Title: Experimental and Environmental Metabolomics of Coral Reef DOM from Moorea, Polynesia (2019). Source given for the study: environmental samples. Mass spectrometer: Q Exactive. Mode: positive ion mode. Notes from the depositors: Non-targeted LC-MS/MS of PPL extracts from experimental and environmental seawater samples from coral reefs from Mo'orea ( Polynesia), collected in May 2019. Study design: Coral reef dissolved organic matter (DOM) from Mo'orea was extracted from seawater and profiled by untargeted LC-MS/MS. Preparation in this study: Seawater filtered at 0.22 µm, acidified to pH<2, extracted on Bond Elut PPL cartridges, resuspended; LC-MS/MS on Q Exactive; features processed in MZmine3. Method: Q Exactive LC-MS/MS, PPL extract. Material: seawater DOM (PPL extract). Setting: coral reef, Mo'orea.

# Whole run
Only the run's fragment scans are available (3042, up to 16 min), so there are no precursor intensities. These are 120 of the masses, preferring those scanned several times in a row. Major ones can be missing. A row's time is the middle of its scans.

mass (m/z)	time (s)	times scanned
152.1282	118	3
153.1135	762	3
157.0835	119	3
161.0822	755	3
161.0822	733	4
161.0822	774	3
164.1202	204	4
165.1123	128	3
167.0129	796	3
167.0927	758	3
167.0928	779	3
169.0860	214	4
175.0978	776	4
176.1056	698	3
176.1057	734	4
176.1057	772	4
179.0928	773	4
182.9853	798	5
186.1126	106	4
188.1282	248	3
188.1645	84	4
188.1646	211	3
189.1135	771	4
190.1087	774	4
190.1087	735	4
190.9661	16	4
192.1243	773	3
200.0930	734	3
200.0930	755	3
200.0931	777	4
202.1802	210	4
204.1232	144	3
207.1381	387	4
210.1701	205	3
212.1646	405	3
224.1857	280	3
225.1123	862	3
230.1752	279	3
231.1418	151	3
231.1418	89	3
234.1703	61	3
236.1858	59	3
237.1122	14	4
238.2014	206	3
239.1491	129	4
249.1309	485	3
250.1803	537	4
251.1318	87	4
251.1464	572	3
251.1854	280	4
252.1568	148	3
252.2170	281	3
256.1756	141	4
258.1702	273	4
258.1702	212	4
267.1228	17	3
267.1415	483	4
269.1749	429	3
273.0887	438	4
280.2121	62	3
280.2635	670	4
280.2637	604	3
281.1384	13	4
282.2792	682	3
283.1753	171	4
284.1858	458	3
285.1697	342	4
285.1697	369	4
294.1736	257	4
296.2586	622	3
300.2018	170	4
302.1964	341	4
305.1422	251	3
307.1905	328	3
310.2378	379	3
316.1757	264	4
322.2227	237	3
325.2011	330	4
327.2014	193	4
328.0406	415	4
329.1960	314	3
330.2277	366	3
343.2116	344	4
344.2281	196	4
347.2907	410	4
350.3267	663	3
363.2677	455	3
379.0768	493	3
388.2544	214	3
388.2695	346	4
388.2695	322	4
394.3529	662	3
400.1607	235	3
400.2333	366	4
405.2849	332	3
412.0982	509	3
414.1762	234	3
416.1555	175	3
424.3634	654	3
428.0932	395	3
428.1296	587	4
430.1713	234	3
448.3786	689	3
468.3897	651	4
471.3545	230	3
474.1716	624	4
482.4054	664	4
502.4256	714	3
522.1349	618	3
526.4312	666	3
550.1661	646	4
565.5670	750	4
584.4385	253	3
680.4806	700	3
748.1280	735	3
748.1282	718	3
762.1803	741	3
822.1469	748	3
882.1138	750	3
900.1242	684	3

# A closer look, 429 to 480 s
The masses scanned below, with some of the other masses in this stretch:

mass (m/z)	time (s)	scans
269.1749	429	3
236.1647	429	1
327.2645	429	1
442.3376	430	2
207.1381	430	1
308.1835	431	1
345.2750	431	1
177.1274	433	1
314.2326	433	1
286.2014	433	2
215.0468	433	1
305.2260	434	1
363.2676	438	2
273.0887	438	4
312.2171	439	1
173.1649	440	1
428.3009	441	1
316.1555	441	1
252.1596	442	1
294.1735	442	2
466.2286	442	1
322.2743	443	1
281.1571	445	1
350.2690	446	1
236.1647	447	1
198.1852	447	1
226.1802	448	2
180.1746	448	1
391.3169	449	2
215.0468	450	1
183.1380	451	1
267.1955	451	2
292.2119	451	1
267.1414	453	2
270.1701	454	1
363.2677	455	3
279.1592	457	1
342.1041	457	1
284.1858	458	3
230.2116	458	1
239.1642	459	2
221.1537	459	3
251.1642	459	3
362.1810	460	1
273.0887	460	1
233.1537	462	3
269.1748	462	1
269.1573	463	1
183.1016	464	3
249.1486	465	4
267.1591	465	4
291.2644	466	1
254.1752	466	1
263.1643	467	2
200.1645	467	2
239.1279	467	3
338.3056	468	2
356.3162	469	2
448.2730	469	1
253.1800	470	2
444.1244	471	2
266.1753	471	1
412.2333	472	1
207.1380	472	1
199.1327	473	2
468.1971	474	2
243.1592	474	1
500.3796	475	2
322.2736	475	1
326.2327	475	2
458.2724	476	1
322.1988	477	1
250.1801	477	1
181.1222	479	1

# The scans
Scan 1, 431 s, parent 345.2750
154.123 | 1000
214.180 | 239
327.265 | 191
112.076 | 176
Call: C18H37N2O4+; most likely C18H36N2O4 as [M+H]+. No structure assigned.
Assigned peaks:
- 327.265 = C18H35N2O3+
- 214.180 = C12H24NO2+
- 154.123 = C9H16NO+
- 112.076 = C6H10NO+

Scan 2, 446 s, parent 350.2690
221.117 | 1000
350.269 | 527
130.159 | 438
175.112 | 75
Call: Composition C21H36NO3+; not identified further.
Assigned peaks:
- 350.269 = C21H36NO3+ (precursor)
- 221.117 = C13H17O3+
- 175.112 = C12H15O+
- 130.159 = C8H20N+

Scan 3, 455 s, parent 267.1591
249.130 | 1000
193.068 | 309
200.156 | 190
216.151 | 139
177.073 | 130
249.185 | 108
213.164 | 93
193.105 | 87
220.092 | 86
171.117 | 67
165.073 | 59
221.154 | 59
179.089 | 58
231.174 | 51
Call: Ion formula probably C15H23O4+. Some main peaks are unassigned, so the spectrum may be mixed.

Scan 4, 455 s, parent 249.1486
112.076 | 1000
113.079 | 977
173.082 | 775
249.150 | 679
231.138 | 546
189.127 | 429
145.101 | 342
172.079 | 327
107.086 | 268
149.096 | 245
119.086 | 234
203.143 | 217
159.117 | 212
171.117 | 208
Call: C15H21O3+; most likely C15H20O3 as [M+H]+. No structure assigned.
Assigned peaks:
- 249.150 = C15H21O3+ (precursor)
- 231.138 = C15H19O2+
- 203.143 = C14H19O+
- 189.127 = C13H17O+
- 171.117 = C13H15+
- 159.117 = C12H15+
- 149.096 = C10H13O+
- 145.101 = C11H13+
- 119.086 = C9H11+
- 107.086 = C8H11+

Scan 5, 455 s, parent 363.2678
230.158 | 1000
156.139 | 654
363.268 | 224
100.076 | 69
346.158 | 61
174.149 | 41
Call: Fragments with one fitting formula: 156.139 C9H18NO+, 100.076 C5H10NO+.

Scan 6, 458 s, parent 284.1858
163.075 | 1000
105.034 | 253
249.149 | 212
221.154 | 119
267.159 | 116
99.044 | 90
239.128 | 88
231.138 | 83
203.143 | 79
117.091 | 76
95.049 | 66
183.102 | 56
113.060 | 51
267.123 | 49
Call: C15H26NO4+; most likely C15H22O4 as [M+NH4]+. No structure assigned. Some main peaks are unassigned, so the spectrum may be mixed.

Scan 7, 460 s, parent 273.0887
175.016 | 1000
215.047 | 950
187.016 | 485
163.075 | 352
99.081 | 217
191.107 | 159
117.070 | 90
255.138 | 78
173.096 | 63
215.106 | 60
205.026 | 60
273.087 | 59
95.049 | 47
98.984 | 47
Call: Ion formula probably C12H18O5P+. This scan alone may not settle the call.
Assigned peaks:
- 273.087 = C12H18O5P+ (precursor)
- 215.047 = C9H12O4P+
- 205.026 = C7H10O5P+
- 191.107 = C12H15O2+
- 187.016 = C7H8O4P+
- 175.016 = C6H8O4P+
- 173.096 = C12H13O+
- 163.075 = C10H11O2+
- 117.070 = C9H9+
- 99.081 = C6H11O+
- 98.984 = H4O4P+
- 95.049 = C6H7O+

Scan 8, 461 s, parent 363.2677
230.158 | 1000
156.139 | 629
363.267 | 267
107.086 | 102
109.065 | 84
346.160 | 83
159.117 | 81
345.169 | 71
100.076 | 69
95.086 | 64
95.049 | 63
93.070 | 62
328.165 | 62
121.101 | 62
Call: Fragments with one fitting formula: 159.117 C12H15+, 156.139 C9H18NO+, 109.065 C7H9O+, 107.086 C8H11+, 100.076 C5H10NO+, 95.086 C7H11+, 95.049 C6H7O+, 93.070 C7H9+.

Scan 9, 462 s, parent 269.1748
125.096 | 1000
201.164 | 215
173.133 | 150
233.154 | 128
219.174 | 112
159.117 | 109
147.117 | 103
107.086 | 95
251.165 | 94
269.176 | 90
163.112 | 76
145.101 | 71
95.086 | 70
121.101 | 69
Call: Composition C15H25O4+; not identified further.
Assigned peaks:
- 269.176 = C15H25O4+ (precursor)
- 251.165 = C15H23O3+
- 233.154 = C15H21O2+
- 173.133 = C13H17+
- 163.112 = C11H15O+
- 159.117 = C12H15+
- 147.117 = C11H15+
- 145.101 = C11H13+
- 125.096 = C8H13O+
- 107.086 = C8H11+
- 95.086 = C7H11+

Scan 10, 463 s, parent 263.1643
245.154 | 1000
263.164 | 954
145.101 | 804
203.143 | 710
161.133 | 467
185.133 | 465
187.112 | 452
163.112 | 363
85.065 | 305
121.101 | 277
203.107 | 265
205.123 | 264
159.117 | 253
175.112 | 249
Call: Level 3: related to the [M+H-2H2O]+ ion of Dihydroartemisinin, CC1CCC2C(C)C(O)OC3OC4(C)CCC1C32OO4, with +CH2 (+14.0157 Da). 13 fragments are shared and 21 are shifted. That gives C16H23O3+. The link is tentative.
Assigned peaks:
- 263.164 = C16H23O3+ (precursor)
- 245.154 = C16H21O2+
- 205.123 = C13H17O2+
- 203.143 = C14H19O+
- 187.112 = C13H15O+
- 185.133 = C14H17+
- 175.112 = C12H15O+
- 163.112 = C11H15O+
- 161.133 = C12H17+
- 159.117 = C12H15+
- 145.101 = C11H13+
- 85.065 = C5H9O+

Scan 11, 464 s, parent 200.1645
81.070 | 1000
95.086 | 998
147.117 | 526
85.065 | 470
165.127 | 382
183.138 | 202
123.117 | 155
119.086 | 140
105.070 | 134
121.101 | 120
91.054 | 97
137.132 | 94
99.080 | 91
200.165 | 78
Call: Composition C11H22NO2+; not identified further.
Assigned peaks:
- 200.165 = C11H22NO2+ (precursor)
- 183.138 = C11H19O2+
- 165.127 = C11H17O+
- 147.117 = C11H15+
- 137.132 = C10H17+
- 123.117 = C9H15+
- 119.086 = C9H11+
- 105.070 = C8H9+
- 99.080 = C6H11O+
- 95.086 = C7H11+
- 91.054 = C7H7+
- 85.065 = C5H9O+
- 81.070 = C6H9+

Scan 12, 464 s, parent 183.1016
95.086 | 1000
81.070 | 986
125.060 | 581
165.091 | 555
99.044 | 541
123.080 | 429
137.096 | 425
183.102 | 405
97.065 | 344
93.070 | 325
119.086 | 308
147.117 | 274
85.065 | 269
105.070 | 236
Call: Composition C10H15O3+; not identified further.
Assigned peaks:
- 183.102 = C10H15O3+ (precursor)
- 165.091 = C10H13O2+
- 137.096 = C9H13O+
- 125.060 = C7H9O2+
- 119.086 = C9H11+
- 105.070 = C8H9+
- 99.044 = C5H7O2+
- 97.065 = C6H9O+
- 95.086 = C7H11+
- 93.070 = C7H9+
- 85.065 = C5H9O+
- 81.070 = C6H9+

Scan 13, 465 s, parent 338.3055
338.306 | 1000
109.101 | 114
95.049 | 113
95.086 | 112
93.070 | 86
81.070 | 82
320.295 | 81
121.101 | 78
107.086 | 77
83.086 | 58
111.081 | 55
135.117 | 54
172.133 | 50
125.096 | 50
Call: Composition C21H40NO2+; not identified further.
Assigned peaks:
- 338.306 = C21H40NO2+ (precursor)
- 320.295 = C21H38NO+
- 172.133 = C9H18NO2+
- 135.117 = C10H15+
- 125.096 = C8H13O+
- 111.081 = C7H11O+
- 109.101 = C8H13+
- 107.086 = C8H11+
- 95.086 = C7H11+
- 95.049 = C6H7O+
- 93.070 = C7H9+
- 83.086 = C6H11+
- 81.070 = C6H9+

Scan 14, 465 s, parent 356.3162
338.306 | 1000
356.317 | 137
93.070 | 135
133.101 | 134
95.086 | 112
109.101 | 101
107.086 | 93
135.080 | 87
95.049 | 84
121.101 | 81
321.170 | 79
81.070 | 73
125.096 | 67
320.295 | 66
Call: C21H42NO3+; most likely C21H41NO3 as [M+H]+. No structure assigned.
Assigned peaks:
- 356.317 = C21H42NO3+ (precursor)
- 338.306 = C21H40NO2+
- 320.295 = C21H38NO+
- 135.080 = C9H11O+
- 125.096 = C8H13O+
- 109.101 = C8H13+
- 107.086 = C8H11+
- 95.086 = C7H11+
- 95.049 = C6H7O+
- 93.070 = C7H9+
- 81.070 = C6H9+

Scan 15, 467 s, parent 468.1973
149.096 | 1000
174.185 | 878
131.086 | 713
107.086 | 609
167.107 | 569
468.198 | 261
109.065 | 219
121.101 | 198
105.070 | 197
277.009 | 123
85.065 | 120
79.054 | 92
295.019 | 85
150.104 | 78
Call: Candidate ion formulas, none certain: C21H30N3O9+ 0.24. Fragments with one fitting formula: 174.185 C10H24NO+, 167.107 C10H15O2+, 149.096 C10H13O+, 131.086 C10H11+, 109.065 C7H9O+, 107.086 C8H11+, 105.070 C8H9+, 85.065 C5H9O+, 79.054 C6H7+.

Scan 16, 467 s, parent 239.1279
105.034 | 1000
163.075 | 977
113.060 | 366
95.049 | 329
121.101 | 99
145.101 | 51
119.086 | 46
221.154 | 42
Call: C13H19O4+; most likely C13H18O4 as [M+H]+. No structure assigned.
Assigned peaks:
- 163.075 = C10H11O2+
- 145.101 = C11H13+
- 119.086 = C9H11+
- 113.060 = C6H9O2+
- 105.034 = C7H5O+
- 95.049 = C6H7O+

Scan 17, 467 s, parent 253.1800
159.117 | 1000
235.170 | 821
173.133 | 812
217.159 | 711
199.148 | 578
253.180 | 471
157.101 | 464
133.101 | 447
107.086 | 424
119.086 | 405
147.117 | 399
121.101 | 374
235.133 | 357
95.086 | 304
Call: C15H25O3+; most likely C15H24O3 as [M+H]+. No structure assigned.
Assigned peaks:
- 253.180 = C15H25O3+ (precursor)
- 235.170 = C15H23O2+
- 217.159 = C15H21O+
- 199.148 = C15H19+
- 173.133 = C13H17+
- 159.117 = C12H15+
- 157.101 = C12H13+
- 147.117 = C11H15+
- 119.086 = C9H11+
- 107.086 = C8H11+
- 95.086 = C7H11+

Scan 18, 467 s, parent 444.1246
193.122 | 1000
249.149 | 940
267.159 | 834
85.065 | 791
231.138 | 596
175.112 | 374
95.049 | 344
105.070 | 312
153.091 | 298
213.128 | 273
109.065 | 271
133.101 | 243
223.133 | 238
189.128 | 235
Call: Fragments with one fitting formula: 153.091 C9H13O2+, 109.065 C7H9O+, 105.070 C8H9+, 95.049 C6H7O+, 85.065 C5H9O+.

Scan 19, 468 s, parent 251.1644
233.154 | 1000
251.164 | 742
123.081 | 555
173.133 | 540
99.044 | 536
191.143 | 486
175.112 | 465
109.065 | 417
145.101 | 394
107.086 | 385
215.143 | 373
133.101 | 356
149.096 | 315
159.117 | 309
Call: Composition C15H23O3+; not identified further.
Assigned peaks:
- 251.164 = C15H23O3+ (precursor)
- 233.154 = C15H21O2+
- 215.143 = C15H19O+
- 191.143 = C13H19O+
- 175.112 = C12H15O+
- 173.133 = C13H17+
- 159.117 = C12H15+
- 149.096 = C10H13O+
- 145.101 = C11H13+
- 109.065 = C7H9O+
- 107.086 = C8H11+
- 99.044 = C5H7O2+

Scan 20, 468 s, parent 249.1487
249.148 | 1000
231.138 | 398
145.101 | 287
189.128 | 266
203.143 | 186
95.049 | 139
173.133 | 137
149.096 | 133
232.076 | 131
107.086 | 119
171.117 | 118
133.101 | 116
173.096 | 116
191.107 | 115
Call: Composition C15H21O3+; not identified further.
Assigned peaks:
- 249.148 = C15H21O3+ (precursor)
- 231.138 = C15H19O2+
- 203.143 = C14H19O+
- 191.107 = C12H15O2+
- 189.128 = C13H17O+
- 173.133 = C13H17+
- 173.096 = C12H13O+
- 171.117 = C13H15+
- 149.096 = C10H13O+
- 145.101 = C11H13+
- 107.086 = C8H11+
- 95.049 = C6H7O+

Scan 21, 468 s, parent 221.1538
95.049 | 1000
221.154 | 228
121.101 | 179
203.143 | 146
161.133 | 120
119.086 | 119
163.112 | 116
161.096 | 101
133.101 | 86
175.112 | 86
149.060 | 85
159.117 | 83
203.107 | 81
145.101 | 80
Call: Composition C14H21O2+; not identified further.
Assigned peaks:
- 221.154 = C14H21O2+ (precursor)
- 203.143 = C14H19O+
- 175.112 = C12H15O+
- 163.112 = C11H15O+
- 161.133 = C12H17+
- 161.096 = C11H13O+
- 159.117 = C12H15+
- 149.060 = C9H9O2+
- 145.101 = C11H13+
- 119.086 = C9H11+
- 95.049 = C6H7O+

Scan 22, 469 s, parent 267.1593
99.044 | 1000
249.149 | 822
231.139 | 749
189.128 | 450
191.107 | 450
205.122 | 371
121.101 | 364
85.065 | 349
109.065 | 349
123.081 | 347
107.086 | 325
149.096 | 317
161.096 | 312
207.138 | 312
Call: Composition C15H23O4+; not identified further.
Assigned peaks:
- 249.149 = C15H21O3+
- 231.139 = C15H19O2+
- 207.138 = C13H19O2+
- 205.122 = C13H17O2+
- 191.107 = C12H15O2+
- 189.128 = C13H17O+
- 161.096 = C11H13O+
- 149.096 = C10H13O+
- 109.065 = C7H9O+
- 107.086 = C8H11+
- 99.044 = C5H7O2+
- 85.065 = C5H9O+

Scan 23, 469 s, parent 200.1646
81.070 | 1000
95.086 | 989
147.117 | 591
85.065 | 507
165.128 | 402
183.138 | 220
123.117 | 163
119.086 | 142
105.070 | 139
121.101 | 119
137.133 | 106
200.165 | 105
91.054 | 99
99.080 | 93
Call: Composition C11H22NO2+; not identified further.
Assigned peaks:
- 200.165 = C11H22NO2+ (precursor)
- 183.138 = C11H19O2+
- 165.128 = C11H17O+
- 147.117 = C11H15+
- 137.133 = C10H17+
- 123.117 = C9H15+
- 119.086 = C9H11+
- 105.070 = C8H9+
- 99.080 = C6H11O+
- 95.086 = C7H11+
- 91.054 = C7H7+
- 85.065 = C5H9O+
- 81.070 = C6H9+

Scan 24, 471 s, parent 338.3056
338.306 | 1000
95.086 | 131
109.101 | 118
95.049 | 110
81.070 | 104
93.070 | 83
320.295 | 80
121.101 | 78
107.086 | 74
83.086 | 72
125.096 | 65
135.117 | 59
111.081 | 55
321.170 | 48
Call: Elutes with scan 14, and together they fit one molecule, C21H41NO3, as [M+H]+ there and [M+H-H2O]+ here. The ion is then C21H40NO2+.
Assigned peaks:
- 338.306 = C21H40NO2+ (precursor)
- 320.295 = C21H38NO+
- 135.117 = C10H15+
- 125.096 = C8H13O+
- 111.081 = C7H11O+
- 109.101 = C8H13+
- 107.086 = C8H11+
- 95.086 = C7H11+
- 95.049 = C6H7O+
- 93.070 = C7H9+
- 83.086 = C6H11+
- 81.070 = C6H9+

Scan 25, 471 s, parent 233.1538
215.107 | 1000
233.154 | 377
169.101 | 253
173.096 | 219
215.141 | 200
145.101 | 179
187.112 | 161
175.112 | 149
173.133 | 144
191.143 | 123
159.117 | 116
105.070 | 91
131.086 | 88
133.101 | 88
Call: Composition C15H21O2+; not identified further.
Assigned peaks:
- 233.154 = C15H21O2+ (precursor)
- 191.143 = C13H19O+
- 187.112 = C13H15O+
- 175.112 = C12H15O+
- 173.133 = C13H17+
- 173.096 = C12H13O+
- 169.101 = C13H13+
- 159.117 = C12H15+
- 145.101 = C11H13+
- 131.086 = C10H11+
- 105.070 = C8H9+

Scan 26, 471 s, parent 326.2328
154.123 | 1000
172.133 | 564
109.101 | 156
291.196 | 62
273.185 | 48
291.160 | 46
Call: Composition C18H32NO4+; not identified further.
Assigned peaks:
- 291.196 = C18H27O3+
- 273.185 = C18H25O2+
- 172.133 = C9H18NO2+
- 154.123 = C9H16NO+
- 109.101 = C8H13+

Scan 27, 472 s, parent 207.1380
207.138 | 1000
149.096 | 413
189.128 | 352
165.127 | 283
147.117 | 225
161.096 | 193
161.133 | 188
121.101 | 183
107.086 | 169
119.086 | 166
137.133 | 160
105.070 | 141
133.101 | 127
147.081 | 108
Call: Composition C13H19O2+; not identified further.
Assigned peaks:
- 207.138 = C13H19O2+ (precursor)
- 189.128 = C13H17O+
- 165.127 = C11H17O+
- 161.133 = C12H17+
- 161.096 = C11H13O+
- 149.096 = C10H13O+
- 147.117 = C11H15+
- 147.081 = C10H11O+
- 137.133 = C10H17+
- 119.086 = C9H11+
- 107.086 = C8H11+
- 105.070 = C8H9+

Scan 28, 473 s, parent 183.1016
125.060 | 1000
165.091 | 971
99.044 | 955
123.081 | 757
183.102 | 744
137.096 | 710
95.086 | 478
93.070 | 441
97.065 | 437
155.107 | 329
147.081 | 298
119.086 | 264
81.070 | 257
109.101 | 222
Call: Composition C10H15O3+; not identified further.
Assigned peaks:
- 183.102 = C10H15O3+ (precursor)
- 165.091 = C10H13O2+
- 155.107 = C9H15O2+
- 147.081 = C10H11O+
- 137.096 = C9H13O+
- 125.060 = C7H9O2+
- 119.086 = C9H11+
- 109.101 = C8H13+
- 99.044 = C5H7O2+
- 97.065 = C6H9O+
- 95.086 = C7H11+
- 93.070 = C7H9+
- 81.070 = C6H9+

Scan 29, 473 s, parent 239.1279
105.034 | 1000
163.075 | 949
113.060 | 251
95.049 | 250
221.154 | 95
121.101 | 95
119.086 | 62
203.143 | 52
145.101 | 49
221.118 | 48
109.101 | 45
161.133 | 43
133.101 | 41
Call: C13H19O4+; most likely C13H18O4 as [M+H]+. No structure assigned.
Assigned peaks:
- 221.118 = C13H17O3+
- 163.075 = C10H11O2+
- 161.133 = C12H17+
- 145.101 = C11H13+
- 119.086 = C9H11+
- 113.060 = C6H9O2+
- 109.101 = C8H13+
- 105.034 = C7H5O+
- 95.049 = C6H7O+

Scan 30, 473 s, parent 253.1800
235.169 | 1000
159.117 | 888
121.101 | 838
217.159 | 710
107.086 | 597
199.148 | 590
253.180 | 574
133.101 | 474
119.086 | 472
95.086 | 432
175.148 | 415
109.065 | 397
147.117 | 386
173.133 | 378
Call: C15H25O3+; most likely C15H24O3 as [M+H]+. No structure assigned.
Ranked candidates for C15H24O3 [M+H]+:
- 7-methylidene-10-oxo-4-propan-2-ylundec-5-enoic acid, C=C(C=CC(CCC(=O)O)C(C)C)CCC(C)=O: 0.15
- something else: 0.85
Assigned peaks:
- 253.180 = C15H25O3+ (precursor)
- 235.169 = C15H23O2+
- 217.159 = C15H21O+
- 199.148 = C15H19+
- 175.148 = C13H19+
- 173.133 = C13H17+
- 159.117 = C12H15+
- 147.117 = C11H15+
- 119.086 = C9H11+
- 109.065 = C7H9O+
- 107.086 = C8H11+
- 95.086 = C7H11+

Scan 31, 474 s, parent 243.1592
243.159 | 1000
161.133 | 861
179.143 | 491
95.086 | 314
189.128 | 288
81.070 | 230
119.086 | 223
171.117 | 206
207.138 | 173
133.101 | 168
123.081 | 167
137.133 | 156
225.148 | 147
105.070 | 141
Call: Tentatively the lipid FA 13:2;O2 (C13H22O4, [M+H]+).
Assigned peaks:
- 243.159 = C13H23O4+ (precursor)
- 225.148 = C13H21O3+
- 207.138 = C13H19O2+
- 189.128 = C13H17O+
- 179.143 = C12H19O+
- 171.117 = C13H15+
- 161.133 = C12H17+
- 137.133 = C10H17+
- 119.086 = C9H11+
- 105.070 = C8H9+
- 95.086 = C7H11+
- 81.070 = C6H9+

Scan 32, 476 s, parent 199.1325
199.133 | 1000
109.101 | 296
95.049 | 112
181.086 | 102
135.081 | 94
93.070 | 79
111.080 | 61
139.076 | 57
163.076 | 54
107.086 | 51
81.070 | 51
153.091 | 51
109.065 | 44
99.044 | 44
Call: C11H19O3+; most likely C11H18O3 as [M+H]+. No structure assigned.
Assigned peaks:
- 199.133 = C11H19O3+ (precursor)
- 153.091 = C9H13O2+
- 139.076 = C8H11O2+
- 135.081 = C9H11O+
- 111.080 = C7H11O+
- 109.101 = C8H13+
- 109.065 = C7H9O+
- 107.086 = C8H11+
- 99.044 = C5H7O2+
- 95.049 = C6H7O+
- 93.070 = C7H9+
- 81.070 = C6H9+

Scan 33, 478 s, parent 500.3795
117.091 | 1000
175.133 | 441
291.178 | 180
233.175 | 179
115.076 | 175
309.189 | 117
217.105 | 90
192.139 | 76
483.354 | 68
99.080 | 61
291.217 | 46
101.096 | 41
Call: [M+NH4]+ of C24H50O9, probably PPG (8), CC(O)COC(C)COC(C)COC(C)COC(C)COC(C)COC(C)COC(C)CO. Class: Organooxygen compounds.
Ranked candidates for C24H50O9 [M+NH4]+:
- PPG (8), CC(O)COC(C)COC(C)COC(C)COC(C)COC(C)COC(C)COC(C)CO: 0.74
- OCCCOCCCOCCCOCCCOCCCOCCCOCCCOCCCO: 0.05
- CC(O)COC(C)COC(C)COC(C)COCC(C)OCC(C)OCC(C)OCC(C)O: 0.04
- something else: 0.17
Assigned peaks:
- 483.354 = C24H51O9+
- 233.175 = C12H25O4+
- 192.139 = C12H18NO+
- 175.133 = C9H19O3+
- 117.091 = C6H13O2+
- 115.076 = C6H11O2+
- 101.096 = C6H13O+
- 99.080 = C6H11O+

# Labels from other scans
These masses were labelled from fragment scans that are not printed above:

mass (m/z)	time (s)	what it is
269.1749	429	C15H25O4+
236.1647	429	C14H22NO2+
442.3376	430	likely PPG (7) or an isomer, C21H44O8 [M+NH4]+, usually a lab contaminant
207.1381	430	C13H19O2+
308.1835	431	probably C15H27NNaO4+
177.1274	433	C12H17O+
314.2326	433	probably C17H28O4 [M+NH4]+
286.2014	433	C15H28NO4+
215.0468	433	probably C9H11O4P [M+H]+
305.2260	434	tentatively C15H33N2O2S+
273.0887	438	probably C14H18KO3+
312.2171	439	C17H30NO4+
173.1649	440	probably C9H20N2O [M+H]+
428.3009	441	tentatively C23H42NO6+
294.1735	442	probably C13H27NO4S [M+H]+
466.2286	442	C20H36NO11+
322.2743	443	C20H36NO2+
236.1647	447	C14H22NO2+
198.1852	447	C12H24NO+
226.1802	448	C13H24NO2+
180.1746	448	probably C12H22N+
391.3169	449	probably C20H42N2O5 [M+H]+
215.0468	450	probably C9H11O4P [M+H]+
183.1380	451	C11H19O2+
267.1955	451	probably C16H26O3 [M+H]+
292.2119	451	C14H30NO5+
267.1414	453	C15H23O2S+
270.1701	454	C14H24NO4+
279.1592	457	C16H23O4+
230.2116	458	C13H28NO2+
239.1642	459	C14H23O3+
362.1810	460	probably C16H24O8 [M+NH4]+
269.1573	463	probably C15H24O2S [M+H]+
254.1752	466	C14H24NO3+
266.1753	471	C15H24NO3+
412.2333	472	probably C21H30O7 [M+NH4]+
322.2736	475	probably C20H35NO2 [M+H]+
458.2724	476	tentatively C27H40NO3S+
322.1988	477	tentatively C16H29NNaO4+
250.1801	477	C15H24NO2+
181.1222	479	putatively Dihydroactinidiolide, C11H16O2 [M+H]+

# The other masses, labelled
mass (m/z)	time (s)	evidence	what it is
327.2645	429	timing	probably [M+H-H2O]+ of the molecule that gives 345.2750 (C18H36N2O4)
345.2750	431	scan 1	probably C18H36N2O4 [M+H]+
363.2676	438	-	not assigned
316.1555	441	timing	probably [M+Na]+ of the molecule that gives 294.1735 (C13H27NO4S)
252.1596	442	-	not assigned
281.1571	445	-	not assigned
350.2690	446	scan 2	C21H36NO3+
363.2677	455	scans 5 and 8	not assigned
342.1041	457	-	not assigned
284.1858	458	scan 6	probably C15H22O4 [M+NH4]+ (the spectrum may be mixed)
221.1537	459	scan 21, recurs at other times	C14H21O2+ (perhaps background, or a peak's tail)
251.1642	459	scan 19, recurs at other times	C15H23O3+ (perhaps background, or a peak's tail)
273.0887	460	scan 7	tentatively C12H18O5P+
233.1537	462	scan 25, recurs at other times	C15H21O2+ (perhaps background, or a peak's tail)
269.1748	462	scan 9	C15H25O4+
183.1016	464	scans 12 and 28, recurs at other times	C10H15O3+ (perhaps background, or a peak's tail)
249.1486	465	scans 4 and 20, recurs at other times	probably C15H20O3 [M+H]+ (perhaps background, or a peak's tail)
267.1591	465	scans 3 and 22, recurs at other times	tentatively C15H23O4+ (the spectrum may be mixed) (perhaps background, or a peak's tail)
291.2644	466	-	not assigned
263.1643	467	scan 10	C16H23O3+
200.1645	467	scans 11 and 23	C11H22NO2+
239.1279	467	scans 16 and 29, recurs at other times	probably C13H18O4 [M+H]+ (perhaps background, or a peak's tail)
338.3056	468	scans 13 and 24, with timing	probably [M+H-H2O]+ of the molecule that gives 356.3162 (C21H41NO3)
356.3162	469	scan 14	probably C21H41NO3 [M+H]+
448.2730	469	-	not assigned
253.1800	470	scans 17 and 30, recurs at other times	probably C15H24O3 [M+H]+ (perhaps background, or a peak's tail)
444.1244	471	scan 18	not assigned
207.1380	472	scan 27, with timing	probably [M+H-2H2O]+ of the molecule that gives 243.1592 (tentatively FA 13:2;O2)
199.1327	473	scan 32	probably C11H18O3 [M+H]+
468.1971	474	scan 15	not assigned
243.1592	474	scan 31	tentatively FA 13:2;O2, C13H22O4 [M+H]+
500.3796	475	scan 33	likely PPG (8), C24H50O9 [M+NH4]+, usually a lab contaminant
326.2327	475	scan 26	C18H32NO4+

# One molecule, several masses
- At 431 s, 2 masses probably come from one molecule, C18H36N2O4: 345.2750 [M+H]+ and 327.2645 [M+H-H2O]+.
- At 442 s, 2 masses probably come from one molecule, C13H27NO4S: 294.1735 [M+H]+ and 316.1555 [M+Na]+.
- At 469 s, 2 masses probably come from one molecule, C21H41NO3: 356.3162 [M+H]+ and 338.3056 [M+H-H2O]+.
- At 474 s, 2 masses probably come from one molecule, tentatively FA 13:2;O2 (C13H22O4): 243.1592 [M+H]+ and 207.1380 [M+H-2H2O]+.